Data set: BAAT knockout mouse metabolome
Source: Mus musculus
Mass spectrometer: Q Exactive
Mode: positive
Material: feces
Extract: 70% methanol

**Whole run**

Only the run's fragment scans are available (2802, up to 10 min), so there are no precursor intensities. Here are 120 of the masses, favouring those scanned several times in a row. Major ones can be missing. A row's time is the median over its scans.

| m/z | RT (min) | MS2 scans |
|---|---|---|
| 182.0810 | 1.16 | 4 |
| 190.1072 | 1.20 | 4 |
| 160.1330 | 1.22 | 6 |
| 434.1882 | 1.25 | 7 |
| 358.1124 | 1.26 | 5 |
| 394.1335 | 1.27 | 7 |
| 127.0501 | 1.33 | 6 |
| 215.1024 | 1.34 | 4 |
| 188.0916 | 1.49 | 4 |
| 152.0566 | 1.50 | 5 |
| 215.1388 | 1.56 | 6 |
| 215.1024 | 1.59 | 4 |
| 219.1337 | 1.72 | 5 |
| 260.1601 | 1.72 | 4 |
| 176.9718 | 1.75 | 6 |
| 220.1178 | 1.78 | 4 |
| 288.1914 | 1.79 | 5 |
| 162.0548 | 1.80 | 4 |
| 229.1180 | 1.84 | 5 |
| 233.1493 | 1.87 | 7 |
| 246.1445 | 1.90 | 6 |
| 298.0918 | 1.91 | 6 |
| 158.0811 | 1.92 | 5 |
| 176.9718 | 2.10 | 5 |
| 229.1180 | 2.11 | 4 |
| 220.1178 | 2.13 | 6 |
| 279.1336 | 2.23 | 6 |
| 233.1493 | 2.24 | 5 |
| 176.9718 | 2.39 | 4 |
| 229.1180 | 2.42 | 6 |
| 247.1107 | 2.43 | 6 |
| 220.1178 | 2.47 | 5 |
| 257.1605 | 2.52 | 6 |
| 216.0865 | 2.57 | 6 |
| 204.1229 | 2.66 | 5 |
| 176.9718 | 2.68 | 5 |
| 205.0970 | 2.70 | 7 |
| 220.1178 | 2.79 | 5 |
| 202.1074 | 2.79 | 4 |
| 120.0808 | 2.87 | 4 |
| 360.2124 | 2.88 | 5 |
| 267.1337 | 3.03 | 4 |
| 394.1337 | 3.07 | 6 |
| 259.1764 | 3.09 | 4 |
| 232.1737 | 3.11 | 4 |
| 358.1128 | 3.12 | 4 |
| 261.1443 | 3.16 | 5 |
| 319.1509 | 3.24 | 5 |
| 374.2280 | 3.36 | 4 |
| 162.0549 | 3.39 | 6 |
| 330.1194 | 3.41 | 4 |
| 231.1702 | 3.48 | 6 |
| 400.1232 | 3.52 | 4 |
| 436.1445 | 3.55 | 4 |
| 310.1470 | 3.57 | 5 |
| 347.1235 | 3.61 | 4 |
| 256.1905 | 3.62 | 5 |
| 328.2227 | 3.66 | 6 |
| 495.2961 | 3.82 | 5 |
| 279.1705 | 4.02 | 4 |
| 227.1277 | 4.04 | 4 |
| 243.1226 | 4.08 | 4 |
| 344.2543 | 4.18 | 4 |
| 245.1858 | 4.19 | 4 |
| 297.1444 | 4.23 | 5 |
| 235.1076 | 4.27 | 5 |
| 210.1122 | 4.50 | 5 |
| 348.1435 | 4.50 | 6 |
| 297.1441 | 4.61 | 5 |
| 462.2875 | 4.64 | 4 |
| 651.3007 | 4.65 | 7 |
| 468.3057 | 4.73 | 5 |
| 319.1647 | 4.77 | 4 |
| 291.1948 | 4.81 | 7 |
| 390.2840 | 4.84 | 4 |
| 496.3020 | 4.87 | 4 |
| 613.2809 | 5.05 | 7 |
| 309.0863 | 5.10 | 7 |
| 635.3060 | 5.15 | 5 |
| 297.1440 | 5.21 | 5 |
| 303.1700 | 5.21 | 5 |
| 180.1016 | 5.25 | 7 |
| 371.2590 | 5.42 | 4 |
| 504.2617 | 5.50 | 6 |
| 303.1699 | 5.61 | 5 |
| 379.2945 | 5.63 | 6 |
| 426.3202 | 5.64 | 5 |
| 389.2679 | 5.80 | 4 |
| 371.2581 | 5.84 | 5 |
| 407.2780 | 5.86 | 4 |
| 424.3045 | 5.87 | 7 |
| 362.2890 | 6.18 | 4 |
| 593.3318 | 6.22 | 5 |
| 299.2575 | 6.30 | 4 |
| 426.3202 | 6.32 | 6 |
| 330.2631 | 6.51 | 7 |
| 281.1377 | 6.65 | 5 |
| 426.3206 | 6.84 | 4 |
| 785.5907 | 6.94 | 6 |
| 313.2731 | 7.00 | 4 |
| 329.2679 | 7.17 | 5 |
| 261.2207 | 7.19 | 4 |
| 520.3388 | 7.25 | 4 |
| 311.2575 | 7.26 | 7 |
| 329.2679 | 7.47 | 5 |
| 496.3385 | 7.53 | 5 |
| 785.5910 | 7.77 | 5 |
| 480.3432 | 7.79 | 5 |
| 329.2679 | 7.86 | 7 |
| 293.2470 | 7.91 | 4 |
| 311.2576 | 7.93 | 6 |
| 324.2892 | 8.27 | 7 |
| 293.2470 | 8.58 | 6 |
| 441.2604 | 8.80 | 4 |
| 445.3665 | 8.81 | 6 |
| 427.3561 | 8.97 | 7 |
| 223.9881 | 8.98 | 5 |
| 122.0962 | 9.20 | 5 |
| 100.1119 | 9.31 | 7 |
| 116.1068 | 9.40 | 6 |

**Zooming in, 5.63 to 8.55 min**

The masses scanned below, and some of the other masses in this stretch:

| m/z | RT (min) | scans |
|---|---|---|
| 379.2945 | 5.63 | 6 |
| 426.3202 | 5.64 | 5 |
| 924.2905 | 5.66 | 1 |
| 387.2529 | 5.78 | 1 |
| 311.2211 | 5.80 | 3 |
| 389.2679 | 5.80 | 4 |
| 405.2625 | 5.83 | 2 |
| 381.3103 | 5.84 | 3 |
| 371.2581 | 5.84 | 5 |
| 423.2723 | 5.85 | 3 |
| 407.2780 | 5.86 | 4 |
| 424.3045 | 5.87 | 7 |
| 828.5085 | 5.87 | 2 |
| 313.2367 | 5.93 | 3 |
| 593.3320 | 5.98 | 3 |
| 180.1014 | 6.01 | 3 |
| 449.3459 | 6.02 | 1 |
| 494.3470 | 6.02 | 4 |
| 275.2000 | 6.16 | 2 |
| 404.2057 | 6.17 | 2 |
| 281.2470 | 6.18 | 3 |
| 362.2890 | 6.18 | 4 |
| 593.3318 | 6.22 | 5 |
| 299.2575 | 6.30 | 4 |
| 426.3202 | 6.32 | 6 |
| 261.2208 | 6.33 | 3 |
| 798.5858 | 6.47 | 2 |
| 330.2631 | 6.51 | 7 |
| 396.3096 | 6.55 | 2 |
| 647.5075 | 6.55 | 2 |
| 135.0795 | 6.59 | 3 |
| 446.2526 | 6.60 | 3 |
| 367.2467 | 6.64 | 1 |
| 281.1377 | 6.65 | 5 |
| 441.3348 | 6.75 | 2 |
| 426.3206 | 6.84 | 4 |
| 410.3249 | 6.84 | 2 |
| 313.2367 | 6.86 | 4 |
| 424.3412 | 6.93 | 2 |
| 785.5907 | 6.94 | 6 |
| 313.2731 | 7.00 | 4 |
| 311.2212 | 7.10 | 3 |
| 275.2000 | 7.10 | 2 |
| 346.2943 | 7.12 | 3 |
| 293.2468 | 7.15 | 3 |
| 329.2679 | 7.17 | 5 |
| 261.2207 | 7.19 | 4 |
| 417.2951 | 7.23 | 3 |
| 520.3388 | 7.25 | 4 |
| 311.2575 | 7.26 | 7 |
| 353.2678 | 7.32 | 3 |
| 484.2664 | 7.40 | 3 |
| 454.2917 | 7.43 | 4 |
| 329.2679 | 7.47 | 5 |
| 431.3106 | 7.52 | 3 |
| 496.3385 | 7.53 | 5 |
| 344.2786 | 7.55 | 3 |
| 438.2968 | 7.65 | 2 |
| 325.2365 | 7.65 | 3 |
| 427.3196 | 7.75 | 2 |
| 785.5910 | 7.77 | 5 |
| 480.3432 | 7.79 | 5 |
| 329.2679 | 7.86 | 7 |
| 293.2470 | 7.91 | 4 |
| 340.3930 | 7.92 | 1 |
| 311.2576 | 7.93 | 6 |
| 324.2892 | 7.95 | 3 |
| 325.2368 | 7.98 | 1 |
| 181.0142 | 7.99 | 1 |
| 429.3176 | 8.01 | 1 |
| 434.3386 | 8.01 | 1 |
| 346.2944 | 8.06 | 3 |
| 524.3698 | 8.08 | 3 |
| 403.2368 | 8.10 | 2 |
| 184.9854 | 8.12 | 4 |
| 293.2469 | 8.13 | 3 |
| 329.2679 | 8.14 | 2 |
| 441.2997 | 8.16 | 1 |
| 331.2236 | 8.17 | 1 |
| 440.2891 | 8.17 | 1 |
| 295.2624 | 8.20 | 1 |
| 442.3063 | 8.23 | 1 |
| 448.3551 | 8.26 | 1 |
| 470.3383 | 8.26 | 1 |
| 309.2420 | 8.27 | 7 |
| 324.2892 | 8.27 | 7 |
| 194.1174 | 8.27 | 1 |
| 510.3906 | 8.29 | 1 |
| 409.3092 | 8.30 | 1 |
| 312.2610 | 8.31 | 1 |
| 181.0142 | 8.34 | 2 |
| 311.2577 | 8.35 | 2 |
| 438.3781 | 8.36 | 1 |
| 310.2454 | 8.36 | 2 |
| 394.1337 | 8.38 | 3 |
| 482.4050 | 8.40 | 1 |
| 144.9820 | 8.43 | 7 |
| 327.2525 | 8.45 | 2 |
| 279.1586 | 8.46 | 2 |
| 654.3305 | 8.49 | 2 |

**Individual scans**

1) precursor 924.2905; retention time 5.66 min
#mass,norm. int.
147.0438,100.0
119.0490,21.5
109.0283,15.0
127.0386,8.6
Ion C45H50NO20+, likely [M+NH4]+ of C45H46O20; structure open. Confidence 0.96. Class: Carboxylic acids and derivatives.
Candidates for C45H46O20 [M+NH4]+, with the chance of each: 20% CC(=O)OCC1OC(OC2(COC(=O)C=Cc3ccc(O)cc3)OC(COC(=O)C=Cc3ccc(O)cc3)C(O)C2OC(=O)C=Cc2ccc(O)cc2)C(OC(C)=O)C(O)C1OC(C)=O (in silico); 80% none of these
Annotated peaks: 147.0438: C9H7O2+; 127.0386: C6H7O3+; 119.0490: C8H7O+; 109.0283: C6H5O2+

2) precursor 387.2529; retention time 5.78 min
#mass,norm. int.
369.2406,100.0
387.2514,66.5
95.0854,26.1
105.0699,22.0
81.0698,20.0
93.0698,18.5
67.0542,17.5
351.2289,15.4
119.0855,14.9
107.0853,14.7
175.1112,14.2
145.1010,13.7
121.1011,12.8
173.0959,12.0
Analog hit: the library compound | CC(CCC(=O)O)C1CCC2C3CC(=O)C4CC(O)CCC4(C)C3CCC12C | [M+H]+ | delta -4.0313 | -H4. 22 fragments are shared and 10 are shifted. That gives C24H34O4 ([M+H]+). Treat the relationship as a lead only.
Annotated peaks: 387.2514: C24H35O4+ precursor; 369.2406: C24H33O3+ loss of H2O; 175.1112: C12H15O+; 173.0959: C12H13O+; 145.1010: C11H13+; 121.1011: C9H13+; 119.0855: C9H11+; 107.0853: C8H11+; 105.0699: C8H9+; 95.0854: C7H11+; 93.0698: C7H9+; 81.0698: C6H9+

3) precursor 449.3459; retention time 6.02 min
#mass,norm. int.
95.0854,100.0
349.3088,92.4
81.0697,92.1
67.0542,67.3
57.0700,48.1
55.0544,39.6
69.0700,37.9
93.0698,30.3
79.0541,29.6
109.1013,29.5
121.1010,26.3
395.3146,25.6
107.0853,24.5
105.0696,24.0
Composition C24H49O7+; not identified further. This ion alone may not settle the call. Confidence 0.92.
Annotated peaks: 395.3146: C24H43O4+ loss of 3 H2O; 349.3088: C23H41O2+; 121.1010: C9H13+; 109.1013: C8H13+; 107.0853: C8H11+; 105.0696: C8H9+; 95.0854: C7H11+; 93.0698: C7H9+; 81.0697: C6H9+; 79.0541: C6H7+; 69.0700: C5H9+; 67.0542: C5H7+; 57.0700: C4H9+; 55.0544: C4H7+

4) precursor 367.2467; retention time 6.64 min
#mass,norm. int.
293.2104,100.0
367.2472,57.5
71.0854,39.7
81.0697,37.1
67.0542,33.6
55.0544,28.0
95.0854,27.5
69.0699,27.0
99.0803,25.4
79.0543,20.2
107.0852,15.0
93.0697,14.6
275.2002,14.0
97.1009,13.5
Composition C21H35O5+; not identified further. Confidence 0.96.
Annotated peaks: 367.2472: C21H35O5+ precursor; 293.2104: C18H29O3+ loss of C3H6O2; 275.2002: C18H27O2+ loss of C3H8O3; 107.0852: C8H11+; 99.0803: C6H11O+; 97.1009: C7H13+; 95.0854: C7H11+; 93.0697: C7H9+; 81.0697: C6H9+; 79.0543: C6H7+; 71.0854: C5H11+; 69.0699: C5H9+; 67.0542: C5H7+; 55.0544: C4H7+

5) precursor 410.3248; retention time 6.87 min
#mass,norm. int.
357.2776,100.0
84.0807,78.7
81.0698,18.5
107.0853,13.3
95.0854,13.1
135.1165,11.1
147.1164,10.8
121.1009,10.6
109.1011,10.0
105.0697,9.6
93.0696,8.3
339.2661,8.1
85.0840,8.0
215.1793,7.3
Composition C24H44NO4+; not identified further. Confidence 1.00.
Annotated peaks: 357.2776: C24H37O2+ loss of 2 H2O + NH3; 215.1793: C16H23+; 147.1164: C11H15+; 135.1165: C10H15+; 121.1009: C9H13+; 109.1011: C8H13+; 107.0853: C8H11+; 105.0697: C8H9+; 95.0854: C7H11+; 93.0696: C7H9+; 81.0698: C6H9+

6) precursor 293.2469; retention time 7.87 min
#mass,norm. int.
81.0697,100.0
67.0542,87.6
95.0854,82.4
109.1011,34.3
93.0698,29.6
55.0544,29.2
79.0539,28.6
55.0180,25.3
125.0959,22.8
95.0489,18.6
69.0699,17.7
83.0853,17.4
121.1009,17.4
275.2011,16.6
Tentatively the lipid FA 18:3 methyl ester (C19H32O2, [M+H]+). Confidence 0.57.
Annotated peaks: 125.0959: C8H13O+; 121.1009: C9H13+; 109.1011: C8H13+; 95.0854: C7H11+; 95.0489: C6H7O+; 93.0698: C7H9+; 83.0853: C6H11+; 81.0697: C6H9+; 79.0539: C6H7+; 69.0699: C5H9+; 67.0542: C5H7+; 55.0544: C4H7+; 55.0180: C3H3O+

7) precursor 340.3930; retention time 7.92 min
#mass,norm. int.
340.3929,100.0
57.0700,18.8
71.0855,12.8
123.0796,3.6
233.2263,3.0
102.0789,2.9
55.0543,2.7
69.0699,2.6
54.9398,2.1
Best ion formula, uncertain: C23H50N+. Confidence 0.78.
Annotated peaks: 340.3929: C23H50N+ precursor; 71.0855: C5H11+; 69.0699: C5H9+; 57.0700: C4H9+; 55.0543: C4H7+

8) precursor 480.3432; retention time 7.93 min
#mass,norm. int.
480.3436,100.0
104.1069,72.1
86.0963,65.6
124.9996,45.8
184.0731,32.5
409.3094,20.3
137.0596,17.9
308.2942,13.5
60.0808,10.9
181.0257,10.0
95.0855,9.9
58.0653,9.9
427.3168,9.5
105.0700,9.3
Likely the lipid LPC O-16:1 (C24H50NO6P, [M+H]+). Confidence 0.84.
Annotated peaks: 480.3436: C24H51NO6P+ precursor; 427.3168: C21H48O6P+ loss of C3H3N; 308.2942: C20H38NO+; 184.0731: C5H15NO4P+; 181.0257: C5H10O5P+; 137.0596: C8H9O2+; 124.9996: C2H6O4P+; 105.0700: C8H9+; 104.1069: C5H14NO+; 95.0855: C7H11+; 86.0963: C5H12N+; 60.0808: C3H10N+; 58.0653: C3H8N+

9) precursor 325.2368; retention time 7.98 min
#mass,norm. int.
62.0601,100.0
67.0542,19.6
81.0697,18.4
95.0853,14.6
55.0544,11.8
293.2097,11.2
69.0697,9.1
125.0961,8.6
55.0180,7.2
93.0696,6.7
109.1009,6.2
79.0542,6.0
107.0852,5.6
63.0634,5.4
Composition C19H33O4+; not identified further. This scan alone may not settle the call. Much of the strong signal is not assigned to this ion.

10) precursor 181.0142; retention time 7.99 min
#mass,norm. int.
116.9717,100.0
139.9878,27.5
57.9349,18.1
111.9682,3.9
Likely inorganic or metal-containing ion. Confidence 0.80.

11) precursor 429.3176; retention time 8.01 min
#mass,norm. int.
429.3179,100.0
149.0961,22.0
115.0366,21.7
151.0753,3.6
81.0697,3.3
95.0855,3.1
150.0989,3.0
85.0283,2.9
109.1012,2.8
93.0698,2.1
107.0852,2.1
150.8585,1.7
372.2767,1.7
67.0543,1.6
Ion C22H46NaO6+, likely [M+Na]+ of C22H46O6; structure open. Confidence 0.71.
Annotated peaks: 429.3179: C22H46NaO6+ precursor; 151.0753: C9H11O2+; 149.0961: C10H13O+; 115.0366: C3H8NaO3+; 109.1012: C8H13+; 107.0852: C8H11+; 95.0855: C7H11+; 93.0698: C7H9+; 85.0283: C4H5O2+; 81.0697: C6H9+; 67.0543: C5H7+

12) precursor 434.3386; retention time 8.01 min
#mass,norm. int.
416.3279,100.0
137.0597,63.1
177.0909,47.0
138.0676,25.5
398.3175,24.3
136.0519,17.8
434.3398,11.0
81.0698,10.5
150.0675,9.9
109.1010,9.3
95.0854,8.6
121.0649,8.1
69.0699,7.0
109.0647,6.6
Mass differences fit H2O to 416.3279, 2 H2O to 398.3175. Small ions: 137.0597 C8H9O2+, 121.0649 C8H9O+, 109.1010 C8H13+, 109.0647 C7H9O+, 95.0854 C7H11+, 81.0698 C6H9+, 69.0699 C5H9+. Ranked ion formulas (unconfirmed): C23H49NO4P+, score 0.49; C24H49ClNO3+, score 0.44. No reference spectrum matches.

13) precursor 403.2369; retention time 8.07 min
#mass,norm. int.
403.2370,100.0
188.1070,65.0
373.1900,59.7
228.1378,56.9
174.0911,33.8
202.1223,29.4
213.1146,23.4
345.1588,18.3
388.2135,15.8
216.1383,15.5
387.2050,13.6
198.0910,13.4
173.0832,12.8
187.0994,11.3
Ranked ion formulas (unconfirmed): C26H31N2O2+, score 0.82; C18H35N4O4S+, score 0.09. If right, neutral C26H30N2O2, [M+H]+. Assuming C26H31N2O2+: fragment formulas: 387.2050 C25H27N2O2+, 373.1900 C24H25N2O2+, 345.1588 C22H21N2O2+, 228.1378 C15H18NO+, 216.1383 C14H18NO+, 202.1223 C13H16NO+, 198.0910 C13H12NO+, 188.1070 C12H14NO+, 174.0911 C11H12NO+. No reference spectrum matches.

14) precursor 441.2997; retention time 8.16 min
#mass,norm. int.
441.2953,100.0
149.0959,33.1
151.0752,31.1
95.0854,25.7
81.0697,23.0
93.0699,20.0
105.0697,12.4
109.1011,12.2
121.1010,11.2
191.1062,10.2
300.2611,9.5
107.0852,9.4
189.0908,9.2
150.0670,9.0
Small ions: 149.0959 C10H13O+, 121.1010 C9H13+, 109.1011 C8H13+, 107.0852 C8H11+, 105.0697 C8H9+, 95.0854 C7H11+, 93.0699 C7H9+, 81.0697 C6H9+. No confident formula. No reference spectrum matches.

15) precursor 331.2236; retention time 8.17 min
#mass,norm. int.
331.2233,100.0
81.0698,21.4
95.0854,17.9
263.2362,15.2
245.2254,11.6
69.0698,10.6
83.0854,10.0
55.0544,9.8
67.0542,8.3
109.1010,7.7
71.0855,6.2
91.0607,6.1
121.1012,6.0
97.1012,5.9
Tentatively the lipid FA 18:3;O methyl ester (C19H32O3, [M+Na]+). This ion alone may not settle the call. Confidence 0.60.
Annotated peaks: 331.2233: C19H32NaO3+ precursor; 263.2362: C18H31O+ loss of CHNaO2; 245.2254: C18H29+ loss of CH3NaO3; 121.1012: C9H13+; 109.1010: C8H13+; 97.1012: C7H13+; 95.0854: C7H11+; 83.0854: C6H11+; 81.0698: C6H9+; 71.0855: C5H11+; 69.0698: C5H9+; 67.0542: C5H7+; 55.0544: C4H7+

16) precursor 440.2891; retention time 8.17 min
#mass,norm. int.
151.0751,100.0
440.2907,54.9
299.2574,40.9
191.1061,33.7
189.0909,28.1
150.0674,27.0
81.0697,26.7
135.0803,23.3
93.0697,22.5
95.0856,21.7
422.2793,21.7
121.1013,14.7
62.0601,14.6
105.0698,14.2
Mass differences fit H2O to 422.2793. Ranked ion formulas (unconfirmed): C26H38N3O3+, score 0.51. If right, neutral C26H37N3O3, [M+H]+. Assuming C26H38N3O3+: assigned ions: 422.2793 C26H36N3O2+, 191.1061 C12H15O2+, 189.0909 C12H13O2+, 151.0751 C9H11O2+, 135.0803 C9H11O+, 121.1013 C9H13+, 105.0698 C8H9+, 95.0856 C7H11+, 93.0697 C7H9+, 81.0697 C6H9+, 62.0601 C2H8NO+. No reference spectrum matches.

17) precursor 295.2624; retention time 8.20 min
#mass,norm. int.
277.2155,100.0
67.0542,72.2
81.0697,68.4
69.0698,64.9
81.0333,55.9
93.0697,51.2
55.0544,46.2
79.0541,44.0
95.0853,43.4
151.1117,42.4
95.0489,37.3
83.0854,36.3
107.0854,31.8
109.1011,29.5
Ion C19H35O2+, likely [M+H]+ of C19H34O2; structure open. Confidence 0.75.
Annotated peaks: 151.1117: C10H15O+; 109.1011: C8H13+; 107.0854: C8H11+; 95.0853: C7H11+; 95.0489: C6H7O+; 93.0697: C7H9+; 83.0854: C6H11+; 81.0697: C6H9+; 81.0333: C5H5O+; 79.0541: C6H7+; 69.0698: C5H9+; 67.0542: C5H7+; 55.0544: C4H7+

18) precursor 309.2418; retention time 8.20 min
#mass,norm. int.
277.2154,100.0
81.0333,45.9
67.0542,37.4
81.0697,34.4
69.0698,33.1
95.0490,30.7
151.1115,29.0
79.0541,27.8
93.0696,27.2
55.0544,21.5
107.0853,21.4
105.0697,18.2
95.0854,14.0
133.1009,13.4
Tentatively the lipid FA 18:3;O methyl ester (C19H32O3, [M+H]+). Confidence 0.63.
Annotated peaks: 277.2154: C18H29O2+ loss of CH4O; 151.1115: C10H15O+; 133.1009: C10H13+; 107.0853: C8H11+; 105.0697: C8H9+; 95.0854: C7H11+; 95.0490: C6H7O+; 93.0696: C7H9+; 81.0697: C6H9+; 81.0333: C5H5O+; 79.0541: C6H7+; 69.0698: C5H9+; 67.0542: C5H7+; 55.0544: C4H7+

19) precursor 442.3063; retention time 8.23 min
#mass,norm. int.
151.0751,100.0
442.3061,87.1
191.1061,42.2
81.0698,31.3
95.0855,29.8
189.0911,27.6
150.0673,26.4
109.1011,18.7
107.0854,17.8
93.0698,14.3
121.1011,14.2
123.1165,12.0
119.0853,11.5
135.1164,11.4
Ranked ion formulas (unconfirmed): C26H40N3O3+, score 0.79. If right, neutral C26H39N3O3, [M+H]+. Assuming C26H40N3O3+: assigned product ions: 191.1061 C12H15O2+, 189.0911 C12H13O2+, 151.0751 C9H11O2+, 135.1164 C10H15+, 123.1165 C9H15+, 121.1011 C9H13+, 119.0853 C9H11+, 109.1011 C8H13+, 107.0854 C8H11+, 95.0855 C7H11+, 93.0698 C7H9+, 81.0698 C6H9+. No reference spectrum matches.

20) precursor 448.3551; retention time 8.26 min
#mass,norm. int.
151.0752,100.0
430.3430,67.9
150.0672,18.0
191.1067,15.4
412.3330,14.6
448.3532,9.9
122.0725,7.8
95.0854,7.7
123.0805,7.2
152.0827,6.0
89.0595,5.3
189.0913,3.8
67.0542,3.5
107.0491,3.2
Mass differences fit 2 H2O to 412.3330. Small ions: 123.0805 C8H11O+, 95.0854 C7H11+, 89.0595 C4H9O2+. Ranked ion formulas (unconfirmed): C24H51NO4P+, score 0.18. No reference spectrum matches.

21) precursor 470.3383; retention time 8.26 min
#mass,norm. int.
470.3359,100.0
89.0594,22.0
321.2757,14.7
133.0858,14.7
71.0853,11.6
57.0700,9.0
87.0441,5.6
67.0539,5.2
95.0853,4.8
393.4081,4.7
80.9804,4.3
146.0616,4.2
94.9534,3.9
Small ions: 133.0858 C6H13O3+, 95.0853 C7H11+, 89.0594 C4H9O2+, 87.0441 C4H7O2+, 71.0853 C5H11+, 67.0539 C5H7+, 57.0700 C4H9+. No confident formula. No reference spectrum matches.

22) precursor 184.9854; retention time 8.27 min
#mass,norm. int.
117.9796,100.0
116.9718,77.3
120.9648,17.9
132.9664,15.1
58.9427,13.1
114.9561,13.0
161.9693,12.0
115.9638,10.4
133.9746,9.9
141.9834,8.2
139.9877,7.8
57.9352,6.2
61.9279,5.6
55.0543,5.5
Likely inorganic or metal-containing ion. Confidence 0.80.

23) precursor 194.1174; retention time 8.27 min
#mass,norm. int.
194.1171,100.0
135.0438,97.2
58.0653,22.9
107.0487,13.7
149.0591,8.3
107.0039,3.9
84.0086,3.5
Tentatively (4-carboxyphenyl)methyl-trimethylazanium, C[N+](C)(C)Cc1ccc(C(=O)O)cc1 (C11H16NO2, [M]+). Confidence 0.57.
Candidates for C11H16NO2 [M]+, with the chance of each: 57% (4-carboxyphenyl)methyl-trimethylazanium, C[N+](C)(C)Cc1ccc(C(=O)O)cc1; 6% (3-carboxyphenyl)methyl-trimethylazanium, C[N+](C)(C)Cc1cccc(C(=O)O)c1; 37% none of these
Annotated peaks: 194.1171: C11H16NO2+ precursor; 149.0591: C9H9O2+ loss of C2H7N; 135.0438: C8H7O2+ loss of C3H9N; 107.0487: C7H7O+ loss of C4H9NO; 58.0653: C3H8N+

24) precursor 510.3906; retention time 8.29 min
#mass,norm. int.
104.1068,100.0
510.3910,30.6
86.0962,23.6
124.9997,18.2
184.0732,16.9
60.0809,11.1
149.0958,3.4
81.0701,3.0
Ion C26H57NO6P+, likely [M+H]+ of C26H56NO6P; structure open. Confidence 0.91.
Annotated peaks: 510.3910: C26H57NO6P+ precursor; 184.0732: C5H15NO4P+; 124.9997: C2H6O4P+; 104.1068: C5H14NO+; 86.0962: C5H12N+; 60.0809: C3H10N+

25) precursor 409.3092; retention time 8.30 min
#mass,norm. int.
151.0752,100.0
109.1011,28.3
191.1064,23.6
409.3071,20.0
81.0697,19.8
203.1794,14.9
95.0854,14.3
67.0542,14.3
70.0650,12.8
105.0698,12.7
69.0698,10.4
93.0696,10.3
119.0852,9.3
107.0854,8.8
Small ions: 119.0852 C9H11+, 109.1011 C8H13+, 107.0854 C8H11+, 105.0698 C8H9+, 95.0854 C7H11+, 93.0696 C7H9+, 81.0697 C6H9+, 70.0650 C4H8N+, 69.0698 C5H9+, 67.0542 C5H7+. No confident formula. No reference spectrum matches.

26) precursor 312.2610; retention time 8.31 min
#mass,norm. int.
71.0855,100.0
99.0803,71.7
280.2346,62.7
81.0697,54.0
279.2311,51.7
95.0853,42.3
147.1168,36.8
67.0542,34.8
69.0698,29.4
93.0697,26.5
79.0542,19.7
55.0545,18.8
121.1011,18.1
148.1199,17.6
Tentatively the lipid FA 18:2;O methyl ester (C19H34O3, [M+H]+). The selected precursor is its M+1 isotope peak. Confidence 0.60.

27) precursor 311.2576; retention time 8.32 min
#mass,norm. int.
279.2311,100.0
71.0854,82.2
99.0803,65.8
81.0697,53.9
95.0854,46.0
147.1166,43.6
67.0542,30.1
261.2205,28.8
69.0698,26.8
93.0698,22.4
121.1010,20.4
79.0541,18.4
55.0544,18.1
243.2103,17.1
Tentatively the lipid FA 18:2;O methyl ester (C19H34O3, [M+H]+). Confidence 0.66.
Annotated peaks: 279.2311: C18H31O2+ loss of CH4O; 261.2205: C18H29O+; 243.2103: C18H27+; 147.1166: C11H15+; 121.1010: C9H13+; 99.0803: C6H11O+; 95.0854: C7H11+; 93.0698: C7H9+; 81.0697: C6H9+; 79.0541: C6H7+; 71.0854: C5H11+; 69.0698: C5H9+; 67.0542: C5H7+; 55.0544: C4H7+

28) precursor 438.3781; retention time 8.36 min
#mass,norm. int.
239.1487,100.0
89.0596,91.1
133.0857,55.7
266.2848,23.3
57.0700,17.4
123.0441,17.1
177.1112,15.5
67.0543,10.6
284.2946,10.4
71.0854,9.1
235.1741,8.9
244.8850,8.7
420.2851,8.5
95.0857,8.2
Ion C23H52NO6+, likely [M+NH4]+ of C23H48O6; structure open. Confidence 0.84.
Candidates for C23H48O6 [M+NH4]+, with the chance of each: 12% CCCCCCCCCCCC(C)OCCOCCOCCOCCOCCO (in silico); 11% 2-[2-[2-[2-(2-tridecoxyethoxy)ethoxy]ethoxy]ethoxy]ethanol, CCCCCCCCCCCCCOCCOCCOCCOCCOCCO; 77% none of these
Annotated peaks: 239.1487: C10H23O6+; 123.0441: C7H7O2+; 95.0857: C7H11+; 71.0854: C5H11+; 67.0543: C5H7+; 57.0700: C4H9+

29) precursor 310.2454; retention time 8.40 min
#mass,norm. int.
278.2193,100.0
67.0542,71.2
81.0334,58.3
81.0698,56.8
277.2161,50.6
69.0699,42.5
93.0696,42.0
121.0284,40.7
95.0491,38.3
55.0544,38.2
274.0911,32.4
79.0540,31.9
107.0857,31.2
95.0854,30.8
Composition C19H33O3+; not identified further. The selected precursor is its M+1 isotope peak. Confidence 0.96.

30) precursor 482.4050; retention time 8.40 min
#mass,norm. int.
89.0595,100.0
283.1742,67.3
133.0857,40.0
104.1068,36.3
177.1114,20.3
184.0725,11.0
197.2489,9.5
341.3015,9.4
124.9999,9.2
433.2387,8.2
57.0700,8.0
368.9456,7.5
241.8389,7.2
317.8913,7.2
Best ion formula, uncertain: C25H56NO7+. Confidence 0.76.
Annotated peaks: 283.1742: C12H27O7+; 57.0700: C4H9+

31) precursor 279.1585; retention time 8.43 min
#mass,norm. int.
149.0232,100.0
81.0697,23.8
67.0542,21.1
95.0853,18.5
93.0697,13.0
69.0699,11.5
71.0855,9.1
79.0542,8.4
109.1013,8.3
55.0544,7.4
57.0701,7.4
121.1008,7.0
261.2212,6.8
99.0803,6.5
[M+H]+ of C16H22O4; a weak lead is Dibutyl phthalate, CCCCOC(=O)c1ccccc1C(=O)OCCCC or something close to it. Confidence 0.65. Class: Benzene and substituted derivatives.
Annotated peaks: 149.0232: C8H5O3+; 121.1008: C9H13+; 109.1013: C8H13+; 99.0803: C6H11O+; 95.0853: C7H11+; 93.0697: C7H9+; 81.0697: C6H9+; 79.0542: C6H7+; 71.0855: C5H11+; 69.0699: C5H9+; 67.0542: C5H7+; 57.0701: C4H9+; 55.0544: C4H7+

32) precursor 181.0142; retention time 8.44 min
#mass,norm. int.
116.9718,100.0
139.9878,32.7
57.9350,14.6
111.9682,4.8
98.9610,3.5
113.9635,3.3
Likely inorganic or metal-containing ion. Confidence 0.80.

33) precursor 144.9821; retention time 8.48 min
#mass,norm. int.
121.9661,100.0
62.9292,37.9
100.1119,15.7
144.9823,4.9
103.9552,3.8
Likely inorganic or metal-containing ion. Confidence 0.80.

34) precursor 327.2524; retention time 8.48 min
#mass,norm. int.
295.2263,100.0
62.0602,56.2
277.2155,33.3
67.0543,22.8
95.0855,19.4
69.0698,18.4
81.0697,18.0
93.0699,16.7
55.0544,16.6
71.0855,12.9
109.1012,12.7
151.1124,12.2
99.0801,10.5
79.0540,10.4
Ion C19H35O4+, likely [M+H]+ of C19H34O4; structure open. Confidence 0.84.
Annotated peaks: 295.2263: C18H31O3+ loss of CH4O; 277.2155: C18H29O2+; 151.1124: C10H15O+; 109.1012: C8H13+; 99.0801: C6H11O+; 95.0855: C7H11+; 93.0699: C7H9+; 81.0697: C6H9+; 79.0540: C6H7+; 71.0855: C5H11+; 69.0698: C5H9+; 67.0543: C5H7+; 55.0544: C4H7+

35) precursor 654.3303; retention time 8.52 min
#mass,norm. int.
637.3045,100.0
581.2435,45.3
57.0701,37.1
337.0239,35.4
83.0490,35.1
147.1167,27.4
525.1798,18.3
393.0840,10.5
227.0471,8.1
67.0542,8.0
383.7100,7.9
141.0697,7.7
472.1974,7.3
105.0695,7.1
Ion C33H54NO8P2+, likely [M+NH4]+ of C33H50O8P2; structure open. Confidence 0.70.
Candidates for C33H50O8P2 [M+NH4]+, with the chance of each: 51% CC(C)(C)c1ccc(OP2(=O)OCC3(CO2)COP(=O)(Oc2ccc(C(C)(C)C)cc2C(C)(C)C)OC3)c(C(C)(C)C)c1; 49% none of these
Annotated peaks: 637.3045: C33H51O8P2+ loss of NH3; 581.2435: C29H43O8P2+ loss of C4H11N; 525.1798: C25H35O8P2+; 337.0239: C11H15O8P2+; 227.0471: C10H12O4P+; 147.1167: C11H15+; 141.0697: C11H9+; 105.0695: C8H9+; 83.0490: C5H7O+; 67.0542: C5H7+; 57.0701: C4H9+

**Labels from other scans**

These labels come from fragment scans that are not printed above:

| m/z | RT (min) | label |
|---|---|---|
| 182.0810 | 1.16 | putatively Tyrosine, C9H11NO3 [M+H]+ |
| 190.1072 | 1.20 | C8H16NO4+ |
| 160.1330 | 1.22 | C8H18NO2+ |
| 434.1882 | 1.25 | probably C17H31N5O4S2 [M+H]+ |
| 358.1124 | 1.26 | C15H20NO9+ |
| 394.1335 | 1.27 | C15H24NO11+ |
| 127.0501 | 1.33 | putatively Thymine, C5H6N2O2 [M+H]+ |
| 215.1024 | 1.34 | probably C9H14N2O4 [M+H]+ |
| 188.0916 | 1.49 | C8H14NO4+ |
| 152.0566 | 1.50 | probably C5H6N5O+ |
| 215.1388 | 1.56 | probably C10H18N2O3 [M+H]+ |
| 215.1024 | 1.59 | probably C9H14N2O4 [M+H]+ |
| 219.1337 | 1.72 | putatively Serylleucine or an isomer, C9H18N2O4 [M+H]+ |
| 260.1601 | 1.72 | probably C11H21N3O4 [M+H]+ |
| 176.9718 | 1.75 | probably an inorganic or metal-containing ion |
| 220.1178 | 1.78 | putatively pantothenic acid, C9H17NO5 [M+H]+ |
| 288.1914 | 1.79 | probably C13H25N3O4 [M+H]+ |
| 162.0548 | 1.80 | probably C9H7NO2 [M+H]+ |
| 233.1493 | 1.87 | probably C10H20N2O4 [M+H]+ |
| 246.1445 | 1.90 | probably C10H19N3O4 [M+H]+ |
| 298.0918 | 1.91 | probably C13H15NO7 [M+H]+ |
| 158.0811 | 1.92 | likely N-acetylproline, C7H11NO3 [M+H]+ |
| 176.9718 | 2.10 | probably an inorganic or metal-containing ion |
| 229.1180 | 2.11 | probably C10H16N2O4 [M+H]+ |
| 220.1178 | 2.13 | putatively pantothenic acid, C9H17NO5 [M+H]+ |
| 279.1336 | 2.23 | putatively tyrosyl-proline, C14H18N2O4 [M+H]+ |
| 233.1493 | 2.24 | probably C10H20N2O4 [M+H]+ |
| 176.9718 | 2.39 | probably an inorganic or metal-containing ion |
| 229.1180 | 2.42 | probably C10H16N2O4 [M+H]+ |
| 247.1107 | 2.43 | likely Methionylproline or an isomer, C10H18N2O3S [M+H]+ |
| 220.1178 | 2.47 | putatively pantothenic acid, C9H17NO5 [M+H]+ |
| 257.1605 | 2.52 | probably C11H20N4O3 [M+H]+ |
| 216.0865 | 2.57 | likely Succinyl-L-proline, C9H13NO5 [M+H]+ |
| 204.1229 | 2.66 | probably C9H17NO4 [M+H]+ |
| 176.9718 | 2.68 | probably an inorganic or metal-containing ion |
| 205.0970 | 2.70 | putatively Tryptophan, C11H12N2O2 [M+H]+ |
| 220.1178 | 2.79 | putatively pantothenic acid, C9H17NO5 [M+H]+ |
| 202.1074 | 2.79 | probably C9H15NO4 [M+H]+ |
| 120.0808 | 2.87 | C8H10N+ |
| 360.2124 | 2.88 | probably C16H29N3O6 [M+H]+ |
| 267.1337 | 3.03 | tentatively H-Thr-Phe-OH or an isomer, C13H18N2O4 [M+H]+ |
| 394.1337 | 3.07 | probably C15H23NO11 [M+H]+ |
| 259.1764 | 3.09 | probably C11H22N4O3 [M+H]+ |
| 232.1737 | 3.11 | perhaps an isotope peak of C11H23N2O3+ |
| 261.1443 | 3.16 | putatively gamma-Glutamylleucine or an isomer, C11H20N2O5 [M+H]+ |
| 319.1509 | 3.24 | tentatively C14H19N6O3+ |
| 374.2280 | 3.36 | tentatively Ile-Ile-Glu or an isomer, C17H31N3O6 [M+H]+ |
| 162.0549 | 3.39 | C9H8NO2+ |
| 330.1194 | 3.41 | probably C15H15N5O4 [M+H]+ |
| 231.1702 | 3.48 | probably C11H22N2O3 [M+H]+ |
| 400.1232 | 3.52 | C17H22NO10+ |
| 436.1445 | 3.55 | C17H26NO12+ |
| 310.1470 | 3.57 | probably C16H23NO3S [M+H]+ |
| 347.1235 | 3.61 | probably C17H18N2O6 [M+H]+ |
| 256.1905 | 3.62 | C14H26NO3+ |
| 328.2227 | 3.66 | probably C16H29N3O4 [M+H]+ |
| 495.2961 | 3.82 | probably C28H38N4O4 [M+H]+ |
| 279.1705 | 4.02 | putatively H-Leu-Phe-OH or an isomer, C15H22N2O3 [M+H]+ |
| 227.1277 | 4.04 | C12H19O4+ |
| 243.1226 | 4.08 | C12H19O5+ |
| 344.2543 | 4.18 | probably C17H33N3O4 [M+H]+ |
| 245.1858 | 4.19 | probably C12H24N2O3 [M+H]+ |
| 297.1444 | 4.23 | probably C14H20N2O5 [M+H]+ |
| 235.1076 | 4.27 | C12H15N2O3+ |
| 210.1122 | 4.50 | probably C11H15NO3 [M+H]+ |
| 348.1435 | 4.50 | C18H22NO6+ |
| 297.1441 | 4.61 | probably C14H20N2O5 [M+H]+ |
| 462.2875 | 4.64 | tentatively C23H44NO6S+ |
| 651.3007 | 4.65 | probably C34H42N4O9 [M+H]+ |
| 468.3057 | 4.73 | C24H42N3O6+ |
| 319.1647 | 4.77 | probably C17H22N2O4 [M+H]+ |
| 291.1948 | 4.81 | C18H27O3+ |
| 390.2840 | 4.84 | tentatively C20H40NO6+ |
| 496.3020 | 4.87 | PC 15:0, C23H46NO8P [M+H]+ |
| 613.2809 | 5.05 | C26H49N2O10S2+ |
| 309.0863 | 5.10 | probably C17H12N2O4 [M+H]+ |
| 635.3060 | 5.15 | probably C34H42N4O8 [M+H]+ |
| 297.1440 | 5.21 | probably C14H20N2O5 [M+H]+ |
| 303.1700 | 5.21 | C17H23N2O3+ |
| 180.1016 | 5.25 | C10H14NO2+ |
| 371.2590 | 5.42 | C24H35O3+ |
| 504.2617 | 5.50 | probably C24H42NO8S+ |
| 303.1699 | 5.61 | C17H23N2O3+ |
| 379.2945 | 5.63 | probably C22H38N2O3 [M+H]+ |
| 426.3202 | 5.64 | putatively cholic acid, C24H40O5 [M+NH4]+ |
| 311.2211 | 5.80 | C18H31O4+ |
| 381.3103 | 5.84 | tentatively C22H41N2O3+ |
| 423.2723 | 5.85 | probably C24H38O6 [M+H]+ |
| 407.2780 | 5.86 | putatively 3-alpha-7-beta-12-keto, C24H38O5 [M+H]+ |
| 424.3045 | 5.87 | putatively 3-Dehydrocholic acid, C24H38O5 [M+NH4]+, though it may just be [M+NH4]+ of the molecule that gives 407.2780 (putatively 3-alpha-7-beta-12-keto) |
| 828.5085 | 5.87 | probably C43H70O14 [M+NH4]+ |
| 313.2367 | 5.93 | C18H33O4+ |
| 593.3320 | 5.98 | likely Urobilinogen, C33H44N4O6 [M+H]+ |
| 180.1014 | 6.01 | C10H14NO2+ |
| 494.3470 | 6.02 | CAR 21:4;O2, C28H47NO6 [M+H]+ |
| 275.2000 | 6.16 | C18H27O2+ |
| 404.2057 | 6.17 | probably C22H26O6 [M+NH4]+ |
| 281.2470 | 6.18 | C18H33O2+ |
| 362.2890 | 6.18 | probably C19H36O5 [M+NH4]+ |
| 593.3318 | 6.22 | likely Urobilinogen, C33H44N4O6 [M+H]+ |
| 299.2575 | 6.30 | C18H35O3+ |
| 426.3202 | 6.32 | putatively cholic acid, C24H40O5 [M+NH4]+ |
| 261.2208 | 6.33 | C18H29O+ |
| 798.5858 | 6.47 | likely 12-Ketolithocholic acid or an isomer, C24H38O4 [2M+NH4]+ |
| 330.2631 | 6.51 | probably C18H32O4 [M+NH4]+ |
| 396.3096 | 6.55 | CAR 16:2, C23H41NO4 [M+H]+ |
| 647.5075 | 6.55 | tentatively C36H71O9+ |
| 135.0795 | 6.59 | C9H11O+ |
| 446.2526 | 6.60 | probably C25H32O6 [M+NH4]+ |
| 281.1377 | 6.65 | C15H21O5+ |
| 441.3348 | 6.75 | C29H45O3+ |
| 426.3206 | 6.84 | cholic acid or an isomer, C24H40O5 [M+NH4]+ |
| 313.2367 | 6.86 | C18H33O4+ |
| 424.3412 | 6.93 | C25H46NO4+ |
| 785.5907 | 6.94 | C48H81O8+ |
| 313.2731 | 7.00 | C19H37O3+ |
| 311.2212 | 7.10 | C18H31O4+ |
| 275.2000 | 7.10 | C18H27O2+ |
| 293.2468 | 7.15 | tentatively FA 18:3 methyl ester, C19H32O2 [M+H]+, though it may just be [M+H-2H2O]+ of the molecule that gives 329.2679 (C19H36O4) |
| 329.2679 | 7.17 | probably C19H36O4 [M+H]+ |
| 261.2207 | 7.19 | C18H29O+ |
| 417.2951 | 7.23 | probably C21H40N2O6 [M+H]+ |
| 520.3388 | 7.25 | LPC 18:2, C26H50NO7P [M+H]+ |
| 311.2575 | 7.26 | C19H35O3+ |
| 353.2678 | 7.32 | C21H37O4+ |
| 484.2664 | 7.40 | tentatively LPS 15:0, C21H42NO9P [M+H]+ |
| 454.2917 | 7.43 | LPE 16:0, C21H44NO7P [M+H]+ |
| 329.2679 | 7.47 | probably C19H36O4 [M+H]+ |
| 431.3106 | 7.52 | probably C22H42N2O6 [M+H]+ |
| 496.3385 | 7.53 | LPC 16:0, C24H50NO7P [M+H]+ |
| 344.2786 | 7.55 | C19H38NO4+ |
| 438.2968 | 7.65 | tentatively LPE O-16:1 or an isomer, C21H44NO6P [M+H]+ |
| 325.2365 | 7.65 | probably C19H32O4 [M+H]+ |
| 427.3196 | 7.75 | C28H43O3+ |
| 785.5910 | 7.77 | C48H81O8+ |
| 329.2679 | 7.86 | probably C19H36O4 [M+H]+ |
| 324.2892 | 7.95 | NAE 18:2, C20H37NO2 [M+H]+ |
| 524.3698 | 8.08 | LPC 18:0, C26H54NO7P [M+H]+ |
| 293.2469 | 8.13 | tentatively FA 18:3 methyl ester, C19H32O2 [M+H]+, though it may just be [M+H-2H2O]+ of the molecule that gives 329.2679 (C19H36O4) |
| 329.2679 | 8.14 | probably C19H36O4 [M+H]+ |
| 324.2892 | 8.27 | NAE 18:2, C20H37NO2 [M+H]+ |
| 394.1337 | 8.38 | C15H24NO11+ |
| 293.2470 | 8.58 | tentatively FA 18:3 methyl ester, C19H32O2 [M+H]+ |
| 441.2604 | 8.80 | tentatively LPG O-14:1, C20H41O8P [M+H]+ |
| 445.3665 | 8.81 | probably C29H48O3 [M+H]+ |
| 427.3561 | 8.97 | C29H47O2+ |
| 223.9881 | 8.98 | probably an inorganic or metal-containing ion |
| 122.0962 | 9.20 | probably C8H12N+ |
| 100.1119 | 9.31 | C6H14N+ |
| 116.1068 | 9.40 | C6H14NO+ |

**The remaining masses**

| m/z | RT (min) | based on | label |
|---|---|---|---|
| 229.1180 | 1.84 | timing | probably [M+H-NH3]+ of the molecule that gives 246.1445 (C10H19N3O4) |
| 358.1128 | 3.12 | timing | probably [M+H-2H2O]+ of the molecule that gives 394.1337 (C15H23NO11) |
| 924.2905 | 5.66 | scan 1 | probably C45H46O20 [M+NH4]+ |
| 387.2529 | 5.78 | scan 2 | probably C24H34O4 [M+H]+ |
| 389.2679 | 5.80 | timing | probably [M+H-H2O]+ of the molecule that gives 407.2780 (putatively 3-alpha-7-beta-12-keto) |
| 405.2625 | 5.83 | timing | probably [M+H-H2O]+ of the molecule that gives 423.2723 (C24H38O6) |
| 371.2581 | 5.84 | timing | probably [M+H-2H2O]+ of the molecule that gives 407.2780 (putatively 3-alpha-7-beta-12-keto) |
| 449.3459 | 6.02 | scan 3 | probably C24H49O7+ |
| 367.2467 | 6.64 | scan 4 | C21H35O5+ |
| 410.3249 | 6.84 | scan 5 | C24H44NO4+ |
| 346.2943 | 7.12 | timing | probably [M+NH4]+ of the molecule that gives 329.2679 (C19H36O4) |
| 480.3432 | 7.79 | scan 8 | likely LPC O-16:1, C24H50NO6P [M+H]+ |
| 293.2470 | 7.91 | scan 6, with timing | tentatively FA 18:3 methyl ester, C19H32O2 [M+H]+, though it may just be [M+H-2H2O]+ of the molecule that gives 329.2679 (C19H36O4) |
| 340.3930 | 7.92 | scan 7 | tentatively C23H50N+ |
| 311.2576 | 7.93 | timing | probably [M+H-H2O]+ of the molecule that gives 329.2679 (C19H36O4) |
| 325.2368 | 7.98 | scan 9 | probably C19H33O4+ (the spectrum may be mixed) |
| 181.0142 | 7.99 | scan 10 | probably an inorganic or metal-containing ion |
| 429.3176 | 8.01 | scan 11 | probably C22H46O6 [M+Na]+ |
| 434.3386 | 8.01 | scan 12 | unknown |
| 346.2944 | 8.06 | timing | probably [M+NH4]+ of the molecule that gives 329.2679 (C19H36O4) |
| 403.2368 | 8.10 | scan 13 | unknown |
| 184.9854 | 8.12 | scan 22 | probably an inorganic or metal-containing ion |
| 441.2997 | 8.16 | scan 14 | unknown |
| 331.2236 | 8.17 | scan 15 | tentatively FA 18:3;O methyl ester, C19H32O3 [M+Na]+ |
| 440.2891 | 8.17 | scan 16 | unknown |
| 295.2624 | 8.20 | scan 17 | probably C19H34O2 [M+H]+ |
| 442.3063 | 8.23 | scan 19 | unknown |
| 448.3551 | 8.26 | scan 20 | unknown |
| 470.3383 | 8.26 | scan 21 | unknown |
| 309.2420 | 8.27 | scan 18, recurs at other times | tentatively FA 18:3;O methyl ester, C19H32O3 [M+H]+ (perhaps background, or a peak's tail) |
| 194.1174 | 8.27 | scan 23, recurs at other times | tentatively (4-carboxyphenyl)methyl-trimethylazanium, C11H16NO2 [M]+, usually a lab contaminant (perhaps background, or a peak's tail) |
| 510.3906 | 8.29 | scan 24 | probably C26H56NO6P [M+H]+ |
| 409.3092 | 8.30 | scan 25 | unknown |
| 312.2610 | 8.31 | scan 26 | perhaps an isotope peak of C19H35O3+ |
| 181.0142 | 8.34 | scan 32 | probably an inorganic or metal-containing ion |
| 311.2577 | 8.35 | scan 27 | tentatively FA 18:2;O methyl ester, C19H34O3 [M+H]+ |
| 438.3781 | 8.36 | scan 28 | probably C23H48O6 [M+NH4]+ |
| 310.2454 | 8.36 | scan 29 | perhaps an isotope peak of C19H33O3+ |
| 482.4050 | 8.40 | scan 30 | tentatively C25H56NO7+ |
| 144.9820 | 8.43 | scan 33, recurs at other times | probably an inorganic or metal-containing ion (perhaps background, or a peak's tail) |
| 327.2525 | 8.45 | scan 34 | probably C19H34O4 [M+H]+ |
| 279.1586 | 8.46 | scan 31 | tentatively Dibutyl phthalate or an isomer, C16H22O4 [M+H]+, usually a lab contaminant |
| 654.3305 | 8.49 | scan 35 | probably C33H50O8P2 [M+NH4]+ |

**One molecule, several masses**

- At 1.90 min, 2 masses probably come from one molecule, C10H19N3O4: 246.1445 [M+H]+ and 229.1180 [M+H-NH3]+.
- At 3.07 min, 2 masses probably come from one molecule, C15H23NO11: 394.1337 [M+H]+ and 358.1128 [M+H-2H2O]+.
- At 5.85 min, 2 masses probably come from one molecule, C24H38O6: 423.2723 [M+H]+ and 405.2625 [M+H-H2O]+.
- At 5.86 min, 3 masses probably come from one molecule, putatively 3-alpha-7-beta-12-keto (C24H38O5): 407.2780 [M+H]+, 389.2679 [M+H-H2O]+ and 371.2581 [M+H-2H2O]+.
- At 7.17 min, 2 masses probably come from one molecule, C19H36O4: 329.2679 [M+H]+ and 346.2943 [M+NH4]+.
- At 7.86 min, 2 masses probably come from one molecule, C19H36O4: 329.2679 [M+H]+ and 311.2576 [M+H-H2O]+.
- At 8.14 min, 2 masses probably come from one molecule, C19H36O4: 329.2679 [M+H]+ and 346.2944 [M+NH4]+.